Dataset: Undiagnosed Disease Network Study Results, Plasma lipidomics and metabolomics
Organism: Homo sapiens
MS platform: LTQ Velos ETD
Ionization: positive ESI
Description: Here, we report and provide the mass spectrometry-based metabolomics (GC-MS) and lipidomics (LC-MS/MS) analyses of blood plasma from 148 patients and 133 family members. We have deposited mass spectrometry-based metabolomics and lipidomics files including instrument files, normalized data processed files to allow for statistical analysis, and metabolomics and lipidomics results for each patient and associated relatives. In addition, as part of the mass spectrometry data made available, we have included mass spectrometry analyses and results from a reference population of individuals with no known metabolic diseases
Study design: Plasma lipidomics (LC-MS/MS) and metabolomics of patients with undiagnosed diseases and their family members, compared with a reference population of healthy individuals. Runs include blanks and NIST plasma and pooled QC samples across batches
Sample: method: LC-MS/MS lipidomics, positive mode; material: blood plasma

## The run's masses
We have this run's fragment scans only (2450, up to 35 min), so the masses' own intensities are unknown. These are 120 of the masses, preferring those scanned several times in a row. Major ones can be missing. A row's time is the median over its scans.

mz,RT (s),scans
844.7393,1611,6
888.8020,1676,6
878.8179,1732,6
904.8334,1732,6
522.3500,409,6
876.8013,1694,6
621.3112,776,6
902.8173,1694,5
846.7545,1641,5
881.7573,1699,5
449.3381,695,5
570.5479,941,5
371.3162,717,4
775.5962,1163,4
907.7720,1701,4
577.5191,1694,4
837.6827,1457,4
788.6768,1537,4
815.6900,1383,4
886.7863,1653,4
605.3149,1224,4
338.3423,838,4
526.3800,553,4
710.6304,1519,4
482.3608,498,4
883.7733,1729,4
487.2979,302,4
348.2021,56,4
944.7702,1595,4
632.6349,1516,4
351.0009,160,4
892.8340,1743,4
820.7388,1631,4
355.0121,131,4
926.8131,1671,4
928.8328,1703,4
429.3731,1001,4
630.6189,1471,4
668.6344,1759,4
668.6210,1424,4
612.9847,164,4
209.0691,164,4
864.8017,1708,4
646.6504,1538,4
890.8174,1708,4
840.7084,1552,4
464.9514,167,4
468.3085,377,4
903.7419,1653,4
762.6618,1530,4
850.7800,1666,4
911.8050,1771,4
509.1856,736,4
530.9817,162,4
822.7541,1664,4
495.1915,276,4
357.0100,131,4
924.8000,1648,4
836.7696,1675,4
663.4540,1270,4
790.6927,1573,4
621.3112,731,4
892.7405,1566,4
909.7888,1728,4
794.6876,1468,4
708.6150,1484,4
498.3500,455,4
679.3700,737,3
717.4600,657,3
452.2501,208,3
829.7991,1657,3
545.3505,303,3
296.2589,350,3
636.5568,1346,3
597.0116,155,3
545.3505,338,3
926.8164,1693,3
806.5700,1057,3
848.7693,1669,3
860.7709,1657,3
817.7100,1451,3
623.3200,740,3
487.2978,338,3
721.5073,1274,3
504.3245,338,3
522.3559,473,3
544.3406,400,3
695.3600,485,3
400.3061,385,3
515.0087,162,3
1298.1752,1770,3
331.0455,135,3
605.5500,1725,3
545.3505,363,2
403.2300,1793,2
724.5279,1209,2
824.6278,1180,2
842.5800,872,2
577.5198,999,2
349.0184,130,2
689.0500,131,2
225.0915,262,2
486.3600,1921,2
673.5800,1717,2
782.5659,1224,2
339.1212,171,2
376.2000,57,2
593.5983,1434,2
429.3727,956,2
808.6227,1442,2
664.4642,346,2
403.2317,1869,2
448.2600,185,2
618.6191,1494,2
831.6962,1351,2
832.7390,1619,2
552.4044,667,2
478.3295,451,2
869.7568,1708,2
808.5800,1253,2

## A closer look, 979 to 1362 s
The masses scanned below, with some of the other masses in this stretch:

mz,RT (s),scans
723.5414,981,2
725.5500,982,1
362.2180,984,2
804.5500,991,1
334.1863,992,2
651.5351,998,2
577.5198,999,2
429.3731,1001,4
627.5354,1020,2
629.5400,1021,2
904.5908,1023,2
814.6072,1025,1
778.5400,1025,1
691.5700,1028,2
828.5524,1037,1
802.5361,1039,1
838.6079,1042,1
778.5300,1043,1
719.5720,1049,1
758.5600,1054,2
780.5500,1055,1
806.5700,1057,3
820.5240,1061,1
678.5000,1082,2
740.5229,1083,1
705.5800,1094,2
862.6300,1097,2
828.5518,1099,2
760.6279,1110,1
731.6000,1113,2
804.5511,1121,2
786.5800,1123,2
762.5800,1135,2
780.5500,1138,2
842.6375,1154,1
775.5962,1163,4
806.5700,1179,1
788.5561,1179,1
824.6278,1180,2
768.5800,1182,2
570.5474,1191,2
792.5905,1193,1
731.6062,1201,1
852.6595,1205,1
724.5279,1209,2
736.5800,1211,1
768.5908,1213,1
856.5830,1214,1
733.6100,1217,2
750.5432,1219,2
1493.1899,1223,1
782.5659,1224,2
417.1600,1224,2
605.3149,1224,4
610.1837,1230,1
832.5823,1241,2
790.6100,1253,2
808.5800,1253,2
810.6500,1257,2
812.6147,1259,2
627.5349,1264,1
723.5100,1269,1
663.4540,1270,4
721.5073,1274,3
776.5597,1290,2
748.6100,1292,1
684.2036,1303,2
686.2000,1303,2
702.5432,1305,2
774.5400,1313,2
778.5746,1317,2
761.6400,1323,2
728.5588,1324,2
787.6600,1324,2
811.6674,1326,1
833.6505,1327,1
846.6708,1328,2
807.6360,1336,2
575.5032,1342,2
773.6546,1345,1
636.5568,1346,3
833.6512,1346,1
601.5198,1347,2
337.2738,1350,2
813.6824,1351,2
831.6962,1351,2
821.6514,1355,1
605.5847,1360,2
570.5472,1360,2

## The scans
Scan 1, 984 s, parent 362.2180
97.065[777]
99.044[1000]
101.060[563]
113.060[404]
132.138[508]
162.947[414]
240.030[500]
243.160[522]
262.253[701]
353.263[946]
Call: Ion formula C17H32NO7+; adduct and structure open. A better scan would help confirm this. Estimated probability 0.95.
Annotated peaks:
- 97.065 C6H9O+
- 99.044 C5H7O2+
- 101.060 C5H9O2+
- 113.060 C6H9O2+
- 243.160 C13H23O4+

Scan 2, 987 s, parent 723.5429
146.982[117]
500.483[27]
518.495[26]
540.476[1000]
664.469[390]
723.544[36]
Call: A weak lead: SM 34:2;O2, C39H77N2O6P, [M+Na]+. Estimated probability 0.55.
Annotated peaks:
- 146.982 C2H5NaO4P+
- 664.469 C36H68NNaO6P+ (loss of C3H9N)
- 723.544 precursor

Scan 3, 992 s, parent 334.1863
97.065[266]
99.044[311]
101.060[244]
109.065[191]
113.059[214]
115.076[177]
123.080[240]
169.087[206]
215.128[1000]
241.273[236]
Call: Ion formula probably C15H28NO7+. This spectrum alone may not be enough to confirm it. Estimated probability 0.82.
Annotated peaks:
- 97.065 C6H9O+
- 99.044 C5H7O2+
- 101.060 C5H9O2+
- 109.065 C7H9O+
- 113.059 C6H9O2+
- 115.076 C6H11O2+
- 123.080 C8H11O+
- 169.087 C9H13O3+
- 215.128 C11H19O4+

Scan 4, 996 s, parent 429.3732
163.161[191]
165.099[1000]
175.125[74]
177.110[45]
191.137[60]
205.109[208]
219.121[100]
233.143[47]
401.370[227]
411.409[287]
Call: Ion formula C29H49O2+; adduct and structure open. A better scan would help confirm this. Some main peaks are unassigned, so the spectrum may be mixed.

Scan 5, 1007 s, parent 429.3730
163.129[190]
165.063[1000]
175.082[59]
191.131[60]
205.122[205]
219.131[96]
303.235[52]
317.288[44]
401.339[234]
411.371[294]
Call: Ion formula C29H49O2+; adduct and structure open. A better scan would help confirm this. Some main peaks are unassigned, so the spectrum may be mixed.

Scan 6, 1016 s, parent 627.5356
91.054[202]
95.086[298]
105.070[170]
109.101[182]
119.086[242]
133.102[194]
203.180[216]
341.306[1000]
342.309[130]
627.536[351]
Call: Ion formula probably C41H71O4+.
Annotated peaks:
- 91.054 C7H7+
- 95.086 C7H11+
- 105.070 C8H9+
- 109.101 C8H13+
- 119.086 C9H11+
- 133.102 C10H13+
- 203.180 C15H23+
- 341.306 C21H41O3+
- 627.536 precursor

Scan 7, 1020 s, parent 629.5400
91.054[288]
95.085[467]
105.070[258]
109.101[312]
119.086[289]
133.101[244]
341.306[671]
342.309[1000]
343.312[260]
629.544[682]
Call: Ion formula probably C41H71O4+. The selected precursor is its M+2 isotope peak. Estimated probability 0.52.

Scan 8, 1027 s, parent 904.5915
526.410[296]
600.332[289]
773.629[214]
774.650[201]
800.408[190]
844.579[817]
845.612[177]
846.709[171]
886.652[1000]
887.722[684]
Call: Ion formula probably C47H87NO13P+.

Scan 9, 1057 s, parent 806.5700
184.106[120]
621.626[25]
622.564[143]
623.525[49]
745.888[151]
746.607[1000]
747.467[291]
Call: Ion formula probably C46H81NO8P+. A better scan would help confirm this. Some main peaks are unassigned, so the spectrum may be mixed.

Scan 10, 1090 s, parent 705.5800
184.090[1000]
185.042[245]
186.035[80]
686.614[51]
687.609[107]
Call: Ion formula probably C40H82O7P+. A better scan would help confirm this.

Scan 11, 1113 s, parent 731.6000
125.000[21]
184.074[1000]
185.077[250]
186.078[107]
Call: A weak lead: SM 36:2;O2, C41H81N2O6P, [M+H]+. The selected precursor is its M+2 isotope peak. Estimated probability 0.51.

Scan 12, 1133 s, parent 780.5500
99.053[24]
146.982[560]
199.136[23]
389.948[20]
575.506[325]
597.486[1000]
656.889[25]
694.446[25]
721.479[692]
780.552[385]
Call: Ion C42H80NNaO8P+, likely [M+Na]+ of C42H80NO8P; structure open. Estimated probability 0.82. Likely class: Glycerophospholipids.
Annotated peaks:
- 146.982 C2H5NaO4P+
- 575.506 C37H67O4+
- 721.479 C39H71NaO8P+ (loss of C3H9N)
- 780.552 precursor

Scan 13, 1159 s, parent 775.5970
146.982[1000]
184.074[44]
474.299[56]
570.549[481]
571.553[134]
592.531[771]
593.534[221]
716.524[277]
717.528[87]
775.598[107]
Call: Ion formula probably C42H84N2O8P+. A better scan would help confirm this. Estimated probability 0.80.
Annotated peaks:
- 184.074 C5H15NO4P+
- 474.299 C24H45NO6P+
- 592.531 C37H70NO4+
- 716.524 C39H75NO8P+ (loss of C3H9N)
- 775.598 precursor

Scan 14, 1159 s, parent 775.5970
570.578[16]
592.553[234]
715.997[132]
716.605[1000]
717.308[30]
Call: Ion formula probably C42H84N2O8P+.

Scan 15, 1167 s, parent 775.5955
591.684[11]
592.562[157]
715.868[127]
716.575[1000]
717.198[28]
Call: Likely the lipid PC 34:2 (C42H80NO8P, [M+NH4]+). A better scan would help confirm this. Estimated probability 0.77.

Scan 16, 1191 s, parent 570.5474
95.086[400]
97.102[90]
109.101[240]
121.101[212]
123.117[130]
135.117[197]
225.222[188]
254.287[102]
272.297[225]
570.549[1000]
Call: Ion formula probably C35H72NO4+. A better scan would help confirm this. Estimated probability 0.63.
Annotated peaks:
- 95.086 C7H11+
- 97.102 C7H13+
- 109.101 C8H13+
- 121.101 C9H13+
- 123.117 C9H15+
- 135.117 C10H15+
- 225.222 C15H29O+
- 570.549 precursor

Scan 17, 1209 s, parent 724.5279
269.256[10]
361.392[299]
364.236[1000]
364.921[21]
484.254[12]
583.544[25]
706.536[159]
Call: Ion formula probably C41H75NO7P+. A better scan would help confirm this.

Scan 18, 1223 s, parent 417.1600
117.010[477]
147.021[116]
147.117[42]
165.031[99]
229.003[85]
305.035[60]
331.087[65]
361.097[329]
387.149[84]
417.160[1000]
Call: [M+H]+ of C19H30O6P2; best candidate, uncertain: CC(C)(C)c1ccc(OP2OCC3(COP(O)OC3)CO2)c(C(C)(C)C)c1. Estimated probability 0.57.
Chance of each structure for C19H30O6P2 [M+H]+:
- CC(C)(C)c1ccc(OP2OCC3(COP(O)OC3)CO2)c(C(C)(C)C)c1 57%
- CC(C)(C)c1cccc(C(C)(C)C)c1OP1OCC2(COP(O)OC2)CO1 (in silico) 3%
- other 40%
Annotated peaks:
- 147.021 C5H8O3P+
- 147.117 C11H15+
- 229.003 C5H11O6P2+
- 305.035 C11H15O6P2+
- 331.087 C14H21O5P2+ (loss of C5H10O)
- 361.097 C15H23O6P2+ (loss of C4H8)
- 387.149 C18H29O5P2+ (loss of CH2O)
- 417.160 precursor

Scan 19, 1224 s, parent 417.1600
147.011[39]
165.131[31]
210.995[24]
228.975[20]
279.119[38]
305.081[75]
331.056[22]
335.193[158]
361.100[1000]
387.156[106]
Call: Ion formula C19H31O6P2+; adduct and structure open. A better scan would help confirm this. Some main peaks are unassigned, so the spectrum may be mixed.

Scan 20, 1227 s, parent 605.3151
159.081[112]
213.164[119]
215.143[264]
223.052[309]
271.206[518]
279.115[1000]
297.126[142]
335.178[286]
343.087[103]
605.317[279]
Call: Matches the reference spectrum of Bis (2,4-di-tert-butylphenyl) pentaerythritol diphosphite. Formula C33H50O6P2, ion [M+H]+, structure CC(C)(C)c1ccc(OP2OCC3(CO2)COP(Oc2ccc(C(C)(C)C)cc2C(C)(C)C)OC3)c(C(C)(C)C)c1.
Annotated peaks:
- 159.081 C11H11O+
- 213.164 C16H21+
- 215.143 C15H19O+
- 223.052 C11H12O3P+
- 271.206 C19H27O+
- 279.115 C15H20O3P+
- 335.178 C19H28O3P+
- 605.317 precursor

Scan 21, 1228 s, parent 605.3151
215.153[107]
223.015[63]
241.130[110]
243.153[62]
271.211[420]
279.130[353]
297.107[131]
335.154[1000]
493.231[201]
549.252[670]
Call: Likely Bis (2,4-di-tert-butylphenyl) pentaerythritol diphosphite, CC(C)(C)c1ccc(OP2OCC3(CO2)COP(Oc2ccc(C(C)(C)C)cc2C(C)(C)C)OC3)c(C(C)(C)C)c1 (C33H50O6P2, [M+H]+). Estimated probability 0.73. Likely class: Benzene and substituted derivatives. A better scan would help confirm this.
Chance of each structure for C33H50O6P2 [M+H]+:
- Bis (2,4-di-tert-butylphenyl) pentaerythritol diphosphite, CC(C)(C)c1ccc(OP2OCC3(CO2)COP(Oc2ccc(C(C)(C)C)cc2C(C)(C)C)OC3)c(C(C)(C)C)c1 73%
- other 27%
Annotated peaks:
- 335.154 C15H29O4P2+
- 549.252 C29H43O6P2+ (loss of C4H8)

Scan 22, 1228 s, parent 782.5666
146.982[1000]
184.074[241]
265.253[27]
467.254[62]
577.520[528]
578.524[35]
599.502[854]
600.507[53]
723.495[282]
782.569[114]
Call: [M+Na]+ of PC 34:1, C42H82NO8P. Estimated probability 0.97.
Annotated peaks:
- 146.982 C2H5NaO4P+
- 467.254 C23H41NaO6P+
- 723.495 C39H73NaO8P+ (loss of C3H9N)
- 782.569 precursor

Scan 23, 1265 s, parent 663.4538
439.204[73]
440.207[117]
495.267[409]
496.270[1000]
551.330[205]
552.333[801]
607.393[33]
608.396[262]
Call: Likely Tris(2,4-di-tert-butylphenyl)phosphate, CC(C)(C)c1ccc(OP(=O)(Oc2ccc(C(C)(C)C)cc2C(C)(C)C)Oc2ccc(C(C)(C)C)cc2C(C)(C)C)c(C(C)(C)C)c1 (C42H63O4P, [M+H]+).

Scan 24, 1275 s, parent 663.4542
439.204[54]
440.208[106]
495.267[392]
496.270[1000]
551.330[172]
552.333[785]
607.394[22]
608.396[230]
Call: Likely Tris(2,4-di-tert-butylphenyl)phosphate, CC(C)(C)c1ccc(OP(=O)(Oc2ccc(C(C)(C)C)cc2C(C)(C)C)Oc2ccc(C(C)(C)C)cc2C(C)(C)C)c(C(C)(C)C)c1 (C42H63O4P, [M+H]+).

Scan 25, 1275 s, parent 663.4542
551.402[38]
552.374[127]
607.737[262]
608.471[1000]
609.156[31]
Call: Ion formula C42H64O4P+; adduct and structure open. A better scan would help confirm this. Some main peaks are unassigned, so the spectrum may be mixed.

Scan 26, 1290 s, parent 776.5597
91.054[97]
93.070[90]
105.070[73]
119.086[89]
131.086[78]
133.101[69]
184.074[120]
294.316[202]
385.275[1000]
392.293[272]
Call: Ion formula C45H79NO7P+; adduct and structure open. Estimated probability 1.00. Likely class: Glycerophospholipids.
Annotated peaks:
- 91.054 C7H7+
- 93.070 C7H9+
- 105.070 C8H9+
- 119.086 C9H11+
- 131.086 C10H11+
- 133.101 C10H13+
- 184.074 C5H15NO4P+
- 294.316 C20H40N+
- 385.275 C25H37O3+
- 392.293 C20H43NO4P+

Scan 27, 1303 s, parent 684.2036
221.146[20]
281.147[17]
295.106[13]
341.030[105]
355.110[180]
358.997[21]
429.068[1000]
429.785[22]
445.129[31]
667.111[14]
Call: Reads as siloxane background ion. A better scan would help confirm this. Estimated probability 0.93.

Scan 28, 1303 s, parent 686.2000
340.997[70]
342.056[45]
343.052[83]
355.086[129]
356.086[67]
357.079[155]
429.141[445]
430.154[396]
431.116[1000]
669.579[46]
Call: Reads as siloxane background ion. A better scan would help confirm this. Estimated probability 0.93.

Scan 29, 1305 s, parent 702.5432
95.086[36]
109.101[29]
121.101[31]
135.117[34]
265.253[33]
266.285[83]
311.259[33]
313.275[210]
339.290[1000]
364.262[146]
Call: Ion C39H77NO7P+, likely [M+H]+ of C39H76NO7P; structure open. Estimated probability 0.99. Likely class: Glycerophospholipids.
Annotated peaks:
- 266.285 C18H36N+
- 313.275 C19H37O3+
- 339.290 C21H39O3+
- 364.262 C18H39NO4P+

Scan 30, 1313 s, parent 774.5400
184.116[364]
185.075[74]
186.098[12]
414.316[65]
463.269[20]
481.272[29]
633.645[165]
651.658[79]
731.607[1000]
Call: Ion formula C43H78NNaO7P+; adduct and structure open. Another ion of the same compound would help confirm this. Some main peaks are unassigned, so the spectrum may be mixed.

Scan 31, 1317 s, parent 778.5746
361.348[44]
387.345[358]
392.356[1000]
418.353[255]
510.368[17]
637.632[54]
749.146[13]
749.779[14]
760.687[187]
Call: Ion formula probably C45H81NO7P+. Estimated probability 0.80. Likely class: Glycerophospholipids. A better scan would help confirm this.
Annotated peaks:
- 361.348 C25H45O+

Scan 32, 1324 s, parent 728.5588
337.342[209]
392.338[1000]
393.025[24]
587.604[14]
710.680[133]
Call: Ion formula probably C41H79NO7P+. A better scan would help confirm this.

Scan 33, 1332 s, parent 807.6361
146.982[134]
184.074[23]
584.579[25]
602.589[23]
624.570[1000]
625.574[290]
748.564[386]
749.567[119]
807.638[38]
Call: [M+Na]+ of SM 40:2;O2, C45H89N2O6P. Estimated probability 0.94.
Annotated peaks:
- 146.982 C2H5NaO4P+
- 748.564 C42H80NNaO6P+ (loss of C3H9N)
- 807.638 precursor

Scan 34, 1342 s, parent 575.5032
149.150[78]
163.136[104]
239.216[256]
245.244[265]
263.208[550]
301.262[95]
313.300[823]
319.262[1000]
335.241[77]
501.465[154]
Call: Ion formula probably C37H67O4+. A better scan would help confirm this.

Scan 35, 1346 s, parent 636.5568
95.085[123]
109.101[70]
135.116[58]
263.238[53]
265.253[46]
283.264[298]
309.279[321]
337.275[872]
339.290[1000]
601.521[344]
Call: DG 18:1_18:2, C39H70O5, [M+NH4]+; diacylglycerol by its class-specific fragments.
Annotated peaks:
- 95.085 C7H11+
- 109.101 C8H13+
- 135.116 C10H15+
- 263.238 C18H31O+
- 265.253 C18H33O+
- 283.264 C18H35O2+
- 309.279 C20H37O2+
- 337.275 C21H37O3+
- 339.290 C21H39O3+
- 601.521 C39H69O4+ (loss of H2O + NH3)

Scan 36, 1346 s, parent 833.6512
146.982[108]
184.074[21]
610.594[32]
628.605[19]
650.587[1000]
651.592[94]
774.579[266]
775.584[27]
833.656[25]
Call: Ion C47H91N2NaO6P+, likely [M+Na]+ of C47H91N2O6P; structure open. Estimated probability 1.00. Likely class: Sphingolipids.
Annotated peaks:
- 146.982 C2H5NaO4P+
- 774.579 C44H82NNaO6P+ (loss of C3H9N)
- 833.656 precursor

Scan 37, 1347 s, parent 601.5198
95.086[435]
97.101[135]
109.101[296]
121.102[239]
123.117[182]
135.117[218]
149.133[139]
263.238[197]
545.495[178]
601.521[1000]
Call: Appears at about the same time as scan 35, and together they fit one molecule, C39H70O5, as [M+NH4]+ there and [M+H-H2O]+ here. The ion is then C39H69O4+.
Annotated peaks:
- 95.086 C7H11+
- 97.101 C7H13+
- 109.101 C8H13+
- 121.102 C9H13+
- 123.117 C9H15+
- 135.117 C10H15+
- 149.133 C11H17+
- 263.238 C18H31O+
- 545.495 C36H65O3+ (loss of C3H4O)
- 601.521 precursor

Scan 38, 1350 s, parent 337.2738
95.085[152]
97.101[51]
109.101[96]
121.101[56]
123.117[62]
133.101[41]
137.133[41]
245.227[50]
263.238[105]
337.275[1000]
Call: A weak lead: MG 18:2, C21H38O4, [M+H-H2O]+. Estimated probability 0.65.
Annotated peaks:
- 95.085 C7H11+
- 97.101 C7H13+
- 109.101 C8H13+
- 121.101 C9H13+
- 123.117 C9H15+
- 133.101 C10H13+
- 137.133 C10H17+
- 245.227 C18H29+ (loss of C3H8O3)
- 263.238 C18H31O+ (loss of C3H6O2)
- 337.275 precursor

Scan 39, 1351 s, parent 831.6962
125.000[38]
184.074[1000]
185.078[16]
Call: Ion C47H96N2O7P+, likely [M+H]+ of C47H95N2O7P; structure open. Estimated probability 0.85.
Annotated peaks:
- 184.074 C5H15NO4P+

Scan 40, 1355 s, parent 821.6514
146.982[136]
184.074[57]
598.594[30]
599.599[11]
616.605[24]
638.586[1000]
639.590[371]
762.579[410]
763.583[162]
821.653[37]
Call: Ion C46H91N2NaO6P+, likely [M+Na]+ of C46H91N2O6P; structure open. Estimated probability 0.99. Likely class: Sphingolipids.
Annotated peaks:
- 146.982 C2H5NaO4P+
- 762.579 C43H82NNaO6P+ (loss of C3H9N)
- 821.653 precursor

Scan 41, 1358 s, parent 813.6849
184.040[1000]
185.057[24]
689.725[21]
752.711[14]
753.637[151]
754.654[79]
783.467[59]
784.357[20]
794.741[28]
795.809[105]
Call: A weak lead: SM 42:2;O2, C47H93N2O6P, [M+H]+. A better scan would help confirm this. Estimated probability 0.70.
Annotated peaks:
- 184.040 C11H6NO2+

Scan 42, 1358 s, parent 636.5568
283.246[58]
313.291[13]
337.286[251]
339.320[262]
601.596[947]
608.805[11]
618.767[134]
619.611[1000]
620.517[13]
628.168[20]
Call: Ion formula probably C39H74NO5+. A better scan would help confirm this. Some main peaks are unassigned, so the spectrum may be mixed.

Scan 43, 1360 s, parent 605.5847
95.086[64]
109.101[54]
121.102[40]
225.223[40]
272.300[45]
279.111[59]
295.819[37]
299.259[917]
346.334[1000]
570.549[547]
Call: Reads as inorganic or metal-containing ion. A better scan would help confirm this. Estimated probability 0.78.

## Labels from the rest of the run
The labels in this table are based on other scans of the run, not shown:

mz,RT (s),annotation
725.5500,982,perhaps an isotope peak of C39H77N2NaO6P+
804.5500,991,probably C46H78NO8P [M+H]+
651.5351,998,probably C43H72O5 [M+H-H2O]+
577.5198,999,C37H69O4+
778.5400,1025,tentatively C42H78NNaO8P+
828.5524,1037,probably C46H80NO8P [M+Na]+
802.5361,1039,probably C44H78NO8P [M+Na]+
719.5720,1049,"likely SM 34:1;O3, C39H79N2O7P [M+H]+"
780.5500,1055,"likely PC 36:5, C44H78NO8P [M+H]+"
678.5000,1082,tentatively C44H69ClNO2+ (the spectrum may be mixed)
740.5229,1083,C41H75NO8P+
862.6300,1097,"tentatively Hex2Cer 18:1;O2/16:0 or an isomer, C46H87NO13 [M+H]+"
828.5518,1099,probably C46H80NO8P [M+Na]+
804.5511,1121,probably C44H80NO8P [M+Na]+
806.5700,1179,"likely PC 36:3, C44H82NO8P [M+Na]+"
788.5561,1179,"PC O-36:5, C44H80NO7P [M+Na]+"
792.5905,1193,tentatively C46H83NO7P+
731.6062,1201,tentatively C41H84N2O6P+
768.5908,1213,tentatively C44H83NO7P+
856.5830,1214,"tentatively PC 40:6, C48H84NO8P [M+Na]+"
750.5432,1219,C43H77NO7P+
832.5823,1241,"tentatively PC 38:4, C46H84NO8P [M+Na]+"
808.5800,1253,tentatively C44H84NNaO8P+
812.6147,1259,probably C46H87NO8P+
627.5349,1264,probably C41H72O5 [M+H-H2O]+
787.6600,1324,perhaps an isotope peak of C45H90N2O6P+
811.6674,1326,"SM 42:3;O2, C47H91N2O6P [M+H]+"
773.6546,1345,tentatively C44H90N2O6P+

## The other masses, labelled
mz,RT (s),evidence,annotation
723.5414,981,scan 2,"tentatively SM 34:2;O2, C39H77N2O6P [M+Na]+"
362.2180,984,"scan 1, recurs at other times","probably C17H32NO7+ (perhaps background, or a peak's tail)"
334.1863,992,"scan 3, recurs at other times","tentatively C15H28NO7+ (perhaps background, or a peak's tail)"
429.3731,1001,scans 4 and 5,probably C29H49O2+ (the spectrum may be mixed)
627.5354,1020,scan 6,tentatively C41H71O4+
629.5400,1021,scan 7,perhaps an isotope peak of C41H71O4+
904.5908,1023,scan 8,tentatively C47H87NO13P+
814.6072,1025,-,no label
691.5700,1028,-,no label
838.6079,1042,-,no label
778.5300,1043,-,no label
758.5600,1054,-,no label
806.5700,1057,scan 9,tentatively C46H81NO8P+ (the spectrum may be mixed)
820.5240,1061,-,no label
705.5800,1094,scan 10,tentatively C40H82O7P+
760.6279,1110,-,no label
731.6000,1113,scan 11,perhaps an isotope peak of C41H82N2O6P+
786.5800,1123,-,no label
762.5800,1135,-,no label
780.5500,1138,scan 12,probably C42H80NO8P [M+Na]+
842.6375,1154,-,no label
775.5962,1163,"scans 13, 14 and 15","likely PC 34:2, C42H80NO8P [M+NH4]+"
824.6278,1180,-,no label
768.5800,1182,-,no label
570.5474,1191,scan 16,tentatively C35H72NO4+
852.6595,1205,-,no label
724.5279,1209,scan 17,tentatively C41H75NO7P+
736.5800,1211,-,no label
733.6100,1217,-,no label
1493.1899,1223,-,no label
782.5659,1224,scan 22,"PC 34:1, C42H82NO8P [M+Na]+"
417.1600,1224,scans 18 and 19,"tentatively CC(C)(C)c1ccc(OP2OCC3(COP(O)OC3)CO2)c(C(C)(C)C)c1, C19H30O6P2 [M+H]+, usually a lab contaminant"
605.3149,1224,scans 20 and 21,"putatively Bis (2,4-di-tert-butylphenyl) pentaerythritol diphosphite, C33H50O6P2 [M+H]+, usually a lab contaminant"
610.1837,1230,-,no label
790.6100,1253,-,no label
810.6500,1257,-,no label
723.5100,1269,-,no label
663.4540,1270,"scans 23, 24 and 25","likely Tris(2,4-di-tert-butylphenyl)phosphate, C42H63O4P [M+H]+, usually a lab contaminant"
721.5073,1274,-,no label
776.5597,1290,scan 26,C45H79NO7P+
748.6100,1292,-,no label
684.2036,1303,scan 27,probably a siloxane background ion
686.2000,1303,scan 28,probably a siloxane background ion
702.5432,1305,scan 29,probably C39H76NO7P [M+H]+
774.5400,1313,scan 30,probably C43H78NNaO7P+ (the spectrum may be mixed)
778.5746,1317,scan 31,tentatively C45H81NO7P+
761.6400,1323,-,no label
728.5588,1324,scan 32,tentatively C41H79NO7P+
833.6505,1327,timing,probably [M+Na]+ of the molecule that gives 811.6674 (SM 42:3;O2)
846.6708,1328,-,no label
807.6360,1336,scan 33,"SM 40:2;O2, C45H89N2O6P [M+Na]+"
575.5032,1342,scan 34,tentatively C37H67O4+
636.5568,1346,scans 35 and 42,"DG 18:1_18:2, C39H70O5 [M+NH4]+"
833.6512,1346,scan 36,probably C47H91N2O6P [M+Na]+
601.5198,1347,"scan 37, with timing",probably [M+H-H2O]+ of the molecule that gives 636.5568 (DG 18:1_18:2)
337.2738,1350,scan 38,"tentatively MG 18:2, C21H38O4 [M+H-H2O]+"
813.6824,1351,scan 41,"tentatively SM 42:2;O2, C47H93N2O6P [M+H]+"
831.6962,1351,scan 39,probably C47H95N2O7P [M+H]+
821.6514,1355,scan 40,probably C46H91N2O6P [M+Na]+
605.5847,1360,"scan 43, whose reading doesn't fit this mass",no label
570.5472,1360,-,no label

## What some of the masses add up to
- At 1326 s, 2 masses probably come from one molecule, SM 42:3;O2 (C47H91N2O6P): 811.6674 [M+H]+ and 833.6505 [M+Na]+.
- At 1346 s, 2 masses probably come from one molecule, DG 18:1_18:2 (C39H70O5): 636.5568 [M+NH4]+ and 601.5198 [M+H-H2O]+.